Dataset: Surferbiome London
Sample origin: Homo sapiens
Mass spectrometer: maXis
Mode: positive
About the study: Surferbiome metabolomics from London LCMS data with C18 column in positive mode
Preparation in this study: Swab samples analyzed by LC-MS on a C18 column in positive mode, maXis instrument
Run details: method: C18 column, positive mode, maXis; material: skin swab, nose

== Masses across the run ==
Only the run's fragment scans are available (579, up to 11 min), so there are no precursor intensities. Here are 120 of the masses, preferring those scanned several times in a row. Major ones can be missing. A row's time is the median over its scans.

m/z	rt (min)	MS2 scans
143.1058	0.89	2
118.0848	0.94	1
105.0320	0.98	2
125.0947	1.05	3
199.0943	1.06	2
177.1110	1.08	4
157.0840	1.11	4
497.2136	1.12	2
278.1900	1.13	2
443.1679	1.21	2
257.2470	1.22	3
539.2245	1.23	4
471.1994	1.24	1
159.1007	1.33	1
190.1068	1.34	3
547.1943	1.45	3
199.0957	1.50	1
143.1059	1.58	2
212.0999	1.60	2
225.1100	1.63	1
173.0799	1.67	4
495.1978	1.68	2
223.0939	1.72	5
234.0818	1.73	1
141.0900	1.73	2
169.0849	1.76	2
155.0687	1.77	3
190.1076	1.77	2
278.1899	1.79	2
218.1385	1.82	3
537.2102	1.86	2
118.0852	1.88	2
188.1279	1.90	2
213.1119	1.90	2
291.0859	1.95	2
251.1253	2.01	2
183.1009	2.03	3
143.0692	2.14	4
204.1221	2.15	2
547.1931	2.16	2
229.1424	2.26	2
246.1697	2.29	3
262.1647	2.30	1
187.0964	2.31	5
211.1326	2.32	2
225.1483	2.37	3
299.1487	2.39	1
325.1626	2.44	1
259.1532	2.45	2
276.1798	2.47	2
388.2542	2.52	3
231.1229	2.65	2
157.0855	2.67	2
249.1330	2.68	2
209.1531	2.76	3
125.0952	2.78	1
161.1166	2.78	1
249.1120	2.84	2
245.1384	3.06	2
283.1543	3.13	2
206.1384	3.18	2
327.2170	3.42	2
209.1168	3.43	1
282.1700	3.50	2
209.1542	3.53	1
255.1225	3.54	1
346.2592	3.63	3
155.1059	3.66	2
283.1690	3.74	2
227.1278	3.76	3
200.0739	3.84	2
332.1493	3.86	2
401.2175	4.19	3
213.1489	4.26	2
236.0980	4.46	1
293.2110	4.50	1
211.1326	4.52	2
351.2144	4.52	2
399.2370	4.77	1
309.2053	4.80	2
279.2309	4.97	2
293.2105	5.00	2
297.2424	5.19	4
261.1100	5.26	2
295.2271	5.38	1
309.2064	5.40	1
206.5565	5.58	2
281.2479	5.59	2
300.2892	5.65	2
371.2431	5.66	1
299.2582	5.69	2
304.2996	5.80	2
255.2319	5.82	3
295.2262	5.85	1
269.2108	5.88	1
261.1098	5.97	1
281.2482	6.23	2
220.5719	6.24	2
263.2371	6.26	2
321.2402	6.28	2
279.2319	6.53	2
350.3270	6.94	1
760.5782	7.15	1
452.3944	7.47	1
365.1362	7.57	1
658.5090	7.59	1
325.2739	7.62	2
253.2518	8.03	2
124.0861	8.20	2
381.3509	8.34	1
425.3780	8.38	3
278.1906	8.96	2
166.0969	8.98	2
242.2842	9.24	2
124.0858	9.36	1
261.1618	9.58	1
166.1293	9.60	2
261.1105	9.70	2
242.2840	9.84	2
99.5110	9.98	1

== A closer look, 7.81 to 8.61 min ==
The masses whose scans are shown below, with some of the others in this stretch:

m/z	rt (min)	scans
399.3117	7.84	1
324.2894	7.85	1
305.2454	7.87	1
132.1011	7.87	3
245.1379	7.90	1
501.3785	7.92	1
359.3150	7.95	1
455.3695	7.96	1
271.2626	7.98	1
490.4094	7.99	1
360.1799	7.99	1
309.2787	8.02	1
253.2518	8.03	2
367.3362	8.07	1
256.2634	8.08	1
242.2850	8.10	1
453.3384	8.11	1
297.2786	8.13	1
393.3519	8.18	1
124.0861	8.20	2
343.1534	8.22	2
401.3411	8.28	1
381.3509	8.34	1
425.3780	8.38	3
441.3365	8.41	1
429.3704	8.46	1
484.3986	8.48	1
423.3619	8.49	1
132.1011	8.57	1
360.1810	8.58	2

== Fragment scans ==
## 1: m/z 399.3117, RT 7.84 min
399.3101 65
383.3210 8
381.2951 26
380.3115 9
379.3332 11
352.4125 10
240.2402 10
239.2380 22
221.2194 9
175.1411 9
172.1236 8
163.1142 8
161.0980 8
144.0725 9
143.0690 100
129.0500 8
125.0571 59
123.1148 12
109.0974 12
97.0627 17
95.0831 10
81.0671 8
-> Best ion formula, uncertain: C23H43O5+.

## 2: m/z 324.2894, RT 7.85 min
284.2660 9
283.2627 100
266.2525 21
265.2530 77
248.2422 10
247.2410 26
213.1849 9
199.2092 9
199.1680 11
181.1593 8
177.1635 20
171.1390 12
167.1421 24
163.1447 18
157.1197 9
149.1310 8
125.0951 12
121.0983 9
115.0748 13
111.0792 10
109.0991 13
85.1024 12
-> Best ion formula, uncertain: C20H38NO2+.
Peak assignments: 111.0792 = C7H11O+; 115.0748 = C6H11O2+; 125.0951 = C8H13O+; 149.1310 = C11H17+; 167.1421 = C11H19O+; 177.1635 = C13H21+; 199.1680 = C12H23O2+; 213.1849 = C13H25O2+; 247.2410 = C18H31+ (loss of C2H7NO2); 265.2530 = C18H33O+ (loss of C2H5NO); 283.2627 = C18H35O2+ (loss of C2H3N)

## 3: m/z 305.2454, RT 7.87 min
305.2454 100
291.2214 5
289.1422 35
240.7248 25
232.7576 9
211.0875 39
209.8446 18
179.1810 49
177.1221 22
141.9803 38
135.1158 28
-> Composition C18H34NaO2+; not identified further. This ion alone may not settle the call.

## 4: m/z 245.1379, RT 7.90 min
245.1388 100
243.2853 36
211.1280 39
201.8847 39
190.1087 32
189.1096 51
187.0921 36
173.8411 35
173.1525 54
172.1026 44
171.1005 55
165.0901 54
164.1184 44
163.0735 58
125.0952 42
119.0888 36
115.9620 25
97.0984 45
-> Composition C12H21O5+; not identified further. May be an in-source fragment.

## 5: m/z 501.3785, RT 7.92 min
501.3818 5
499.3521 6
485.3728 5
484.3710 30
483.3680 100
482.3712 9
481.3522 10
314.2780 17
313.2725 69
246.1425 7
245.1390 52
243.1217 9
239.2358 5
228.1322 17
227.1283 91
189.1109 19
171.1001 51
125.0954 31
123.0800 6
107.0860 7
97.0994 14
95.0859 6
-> Best ion formula, uncertain: C28H53O7+.
Peak assignments: 95.0859 = C7H11+; 107.0860 = C8H11+; 123.0800 = C8H11O+; 125.0954 = C8H13O+; 171.1001 = C9H15O3+; 189.1109 = C9H17O4+; 239.2358 = C16H31O+; 243.1217 = C12H19O5+; 313.2725 = C19H37O3+; 483.3680 = C28H51O6+ (loss of H2O); 501.3818 = C28H53O7+ (precursor)

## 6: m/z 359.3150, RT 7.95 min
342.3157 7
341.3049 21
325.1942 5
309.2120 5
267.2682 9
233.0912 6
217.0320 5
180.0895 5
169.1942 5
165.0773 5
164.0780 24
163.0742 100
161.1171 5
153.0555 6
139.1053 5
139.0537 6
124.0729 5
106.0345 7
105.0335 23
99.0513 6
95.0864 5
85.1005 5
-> Best ion formula, uncertain: C21H43O4+.

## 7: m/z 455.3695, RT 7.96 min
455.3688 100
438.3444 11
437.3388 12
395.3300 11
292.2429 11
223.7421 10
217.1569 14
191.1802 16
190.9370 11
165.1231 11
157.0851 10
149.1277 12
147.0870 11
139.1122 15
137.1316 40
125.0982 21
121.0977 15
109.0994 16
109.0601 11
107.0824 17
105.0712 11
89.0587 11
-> Fragments with one fitting formula: 149.1277 C6H17N2O2+, 139.1122 C9H15O+, 137.1316 C10H17+, 89.0587 C4H9O2+. No confident formula. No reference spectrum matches.

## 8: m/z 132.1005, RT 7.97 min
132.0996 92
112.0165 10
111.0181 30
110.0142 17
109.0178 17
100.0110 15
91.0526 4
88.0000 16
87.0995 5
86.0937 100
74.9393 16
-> Losses from the precursor: CH2O2 to 86.0937. No confident formula. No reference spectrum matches.

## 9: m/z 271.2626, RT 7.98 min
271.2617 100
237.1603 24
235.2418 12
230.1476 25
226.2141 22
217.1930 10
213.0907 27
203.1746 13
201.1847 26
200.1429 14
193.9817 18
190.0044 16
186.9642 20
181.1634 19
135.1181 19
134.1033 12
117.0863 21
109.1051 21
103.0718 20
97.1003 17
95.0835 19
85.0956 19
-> Best ion formula, uncertain: C17H35O2+. Some main peaks are unassigned, so the spectrum may be mixed.

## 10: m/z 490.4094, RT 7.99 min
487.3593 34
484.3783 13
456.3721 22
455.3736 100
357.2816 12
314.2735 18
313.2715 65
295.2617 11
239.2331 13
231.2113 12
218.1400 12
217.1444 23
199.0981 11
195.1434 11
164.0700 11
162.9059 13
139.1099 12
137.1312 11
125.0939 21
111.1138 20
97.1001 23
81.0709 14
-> Fragments with one fitting formula: 137.1312 C10H17+, 97.1001 C7H13+. No confident formula. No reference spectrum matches.

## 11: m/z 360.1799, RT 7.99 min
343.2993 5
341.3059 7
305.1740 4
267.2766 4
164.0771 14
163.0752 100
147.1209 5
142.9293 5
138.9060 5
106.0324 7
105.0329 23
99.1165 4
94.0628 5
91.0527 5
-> Composition C20H26NO5+; not identified further. Likely class: Benzene and substituted derivatives.
Peak assignments: 99.1165 = C7H15+; 105.0329 = C7H5O+; 163.0752 = C10H11O2+; 305.1740 = C18H25O4+ (loss of C2HNO)

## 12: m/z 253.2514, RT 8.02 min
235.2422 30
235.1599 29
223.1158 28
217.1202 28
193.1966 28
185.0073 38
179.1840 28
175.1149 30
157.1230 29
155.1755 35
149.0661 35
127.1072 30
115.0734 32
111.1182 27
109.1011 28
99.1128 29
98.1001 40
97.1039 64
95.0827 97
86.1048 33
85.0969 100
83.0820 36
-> Best ion formula, uncertain: C17H33O+. This scan alone may not settle the call. Some main peaks are unassigned, so the spectrum may be mixed.

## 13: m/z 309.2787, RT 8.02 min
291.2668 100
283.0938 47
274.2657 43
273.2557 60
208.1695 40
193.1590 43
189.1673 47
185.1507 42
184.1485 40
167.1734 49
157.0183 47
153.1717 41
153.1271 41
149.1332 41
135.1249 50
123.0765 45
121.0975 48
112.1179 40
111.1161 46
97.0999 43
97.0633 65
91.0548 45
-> Composition C20H37O2+; not identified further. Some main peaks are unassigned, so the spectrum may be mixed.

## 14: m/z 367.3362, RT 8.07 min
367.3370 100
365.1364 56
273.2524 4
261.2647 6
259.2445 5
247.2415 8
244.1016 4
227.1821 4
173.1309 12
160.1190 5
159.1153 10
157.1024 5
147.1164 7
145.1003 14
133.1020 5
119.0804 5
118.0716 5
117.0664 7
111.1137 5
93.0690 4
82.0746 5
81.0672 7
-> Best ion formula, uncertain: C27H43+.

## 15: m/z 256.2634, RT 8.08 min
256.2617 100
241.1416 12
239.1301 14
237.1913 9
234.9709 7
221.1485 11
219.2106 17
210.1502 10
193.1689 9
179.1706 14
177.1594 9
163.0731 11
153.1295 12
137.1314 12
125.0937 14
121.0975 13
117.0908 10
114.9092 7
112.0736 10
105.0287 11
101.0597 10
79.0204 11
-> Best ion formula, uncertain: C16H34NO+. This scan alone may not settle the call. Some main peaks are unassigned, so the spectrum may be mixed.

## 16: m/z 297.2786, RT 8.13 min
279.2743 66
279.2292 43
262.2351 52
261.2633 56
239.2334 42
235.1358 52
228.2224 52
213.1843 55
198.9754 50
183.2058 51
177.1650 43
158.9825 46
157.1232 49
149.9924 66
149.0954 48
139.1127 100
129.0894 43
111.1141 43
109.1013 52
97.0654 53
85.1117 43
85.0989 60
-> Best ion formula, uncertain: C19H37O2+. Some main peaks are unassigned, so the spectrum may be mixed.

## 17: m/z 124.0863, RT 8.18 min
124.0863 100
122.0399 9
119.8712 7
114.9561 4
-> Best ion formula, uncertain: C6H10N3+. This scan alone may not settle the call.

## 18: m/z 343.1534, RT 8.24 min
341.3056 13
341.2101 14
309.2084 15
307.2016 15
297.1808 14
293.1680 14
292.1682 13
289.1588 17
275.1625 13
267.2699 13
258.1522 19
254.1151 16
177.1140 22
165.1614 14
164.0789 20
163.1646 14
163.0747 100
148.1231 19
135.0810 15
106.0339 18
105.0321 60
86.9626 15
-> Likely Di(propylene glycol) dibenzoate, CC(COCC(C)OC(=O)c1ccccc1)OC(=O)c1ccccc1 or a close isomer (C20H22O5, [M+H]+).

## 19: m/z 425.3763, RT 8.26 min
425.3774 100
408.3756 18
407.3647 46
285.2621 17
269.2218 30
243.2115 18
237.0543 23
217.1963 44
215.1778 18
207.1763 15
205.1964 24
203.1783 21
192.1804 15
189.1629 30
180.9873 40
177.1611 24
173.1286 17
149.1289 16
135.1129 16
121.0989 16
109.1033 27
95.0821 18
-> Best ion formula, uncertain: C30H49O+. Some main peaks are unassigned, so the spectrum may be mixed.

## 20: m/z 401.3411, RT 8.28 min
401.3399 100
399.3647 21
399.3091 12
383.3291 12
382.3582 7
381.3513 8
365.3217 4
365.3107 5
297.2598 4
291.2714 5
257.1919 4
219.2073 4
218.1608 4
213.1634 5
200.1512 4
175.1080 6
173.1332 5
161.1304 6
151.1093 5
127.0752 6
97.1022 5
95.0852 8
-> Best ion formula, uncertain: C27H45O2+.

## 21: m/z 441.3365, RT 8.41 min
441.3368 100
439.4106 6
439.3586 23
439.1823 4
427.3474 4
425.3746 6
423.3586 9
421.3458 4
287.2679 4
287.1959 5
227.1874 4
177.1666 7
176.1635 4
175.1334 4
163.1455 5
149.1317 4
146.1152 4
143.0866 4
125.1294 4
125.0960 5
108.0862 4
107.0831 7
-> Best ion formula, uncertain: C29H45O3+. This scan alone may not settle the call.

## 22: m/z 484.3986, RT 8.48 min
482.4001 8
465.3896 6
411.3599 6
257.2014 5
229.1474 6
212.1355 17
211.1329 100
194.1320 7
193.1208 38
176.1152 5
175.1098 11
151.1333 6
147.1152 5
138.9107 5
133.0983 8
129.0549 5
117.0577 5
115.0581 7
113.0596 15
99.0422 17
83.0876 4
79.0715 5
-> Best ion formula, uncertain: C28H54NO5+. This scan alone may not settle the call.
Peak assignments: 113.0596 = C6H9O2+; 129.0549 = C6H9O3+; 147.1152 = C11H15+; 193.1208 = C12H17O2+; 211.1329 = C12H19O3+

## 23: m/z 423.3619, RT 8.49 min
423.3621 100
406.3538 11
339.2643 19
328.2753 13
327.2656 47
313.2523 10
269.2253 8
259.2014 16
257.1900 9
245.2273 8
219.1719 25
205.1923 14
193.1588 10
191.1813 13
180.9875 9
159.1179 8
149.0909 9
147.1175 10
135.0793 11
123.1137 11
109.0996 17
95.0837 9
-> Best ion formula, uncertain: C30H47O+.

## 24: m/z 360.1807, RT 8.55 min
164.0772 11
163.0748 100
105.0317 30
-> Composition C20H26NO5+; not identified further. This scan alone may not settle the call.
Peak assignments: 163.0748 = C10H11O2+

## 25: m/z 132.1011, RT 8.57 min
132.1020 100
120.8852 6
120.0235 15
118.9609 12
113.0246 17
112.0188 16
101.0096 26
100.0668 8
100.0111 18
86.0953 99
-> Composition C6H14NO2+; not identified further. This scan alone may not settle the call.

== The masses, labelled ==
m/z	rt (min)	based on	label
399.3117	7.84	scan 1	tentatively C23H43O5+
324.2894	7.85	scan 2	tentatively C20H38NO2+
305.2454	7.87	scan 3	probably C18H34NaO2+
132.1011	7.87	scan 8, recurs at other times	unknown (perhaps background, or a peak's tail)
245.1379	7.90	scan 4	probably C12H21O5+
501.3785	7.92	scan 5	tentatively C28H53O7+
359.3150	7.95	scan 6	tentatively C21H43O4+
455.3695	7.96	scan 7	unknown
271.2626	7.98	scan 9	tentatively C17H35O2+ (the spectrum may be mixed)
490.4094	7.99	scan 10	unknown
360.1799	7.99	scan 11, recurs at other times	C20H26NO5+ (perhaps background, or a peak's tail)
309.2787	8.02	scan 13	probably C20H37O2+ (the spectrum may be mixed)
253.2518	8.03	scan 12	tentatively C17H33O+ (the spectrum may be mixed)
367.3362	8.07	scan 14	tentatively C27H43+
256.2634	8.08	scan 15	tentatively C16H34NO+ (the spectrum may be mixed)
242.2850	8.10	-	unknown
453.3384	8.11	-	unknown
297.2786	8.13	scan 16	tentatively C19H37O2+ (the spectrum may be mixed)
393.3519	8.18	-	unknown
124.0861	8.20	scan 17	tentatively C6H10N3+
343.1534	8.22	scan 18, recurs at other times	likely Di(propylene glycol) dibenzoate or an isomer, C20H22O5 [M+H]+, usually a lab contaminant (perhaps background, or a peak's tail)
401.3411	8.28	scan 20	tentatively C27H45O2+
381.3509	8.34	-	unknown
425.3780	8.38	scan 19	tentatively C30H49O+ (the spectrum may be mixed)
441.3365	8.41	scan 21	tentatively C29H45O3+
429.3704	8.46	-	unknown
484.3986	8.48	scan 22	tentatively C28H54NO5+
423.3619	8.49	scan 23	tentatively C30H47O+
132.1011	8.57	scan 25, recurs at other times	probably C6H14NO2+ (perhaps background, or a peak's tail)
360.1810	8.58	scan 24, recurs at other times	probably C20H26NO5+ (perhaps background, or a peak's tail)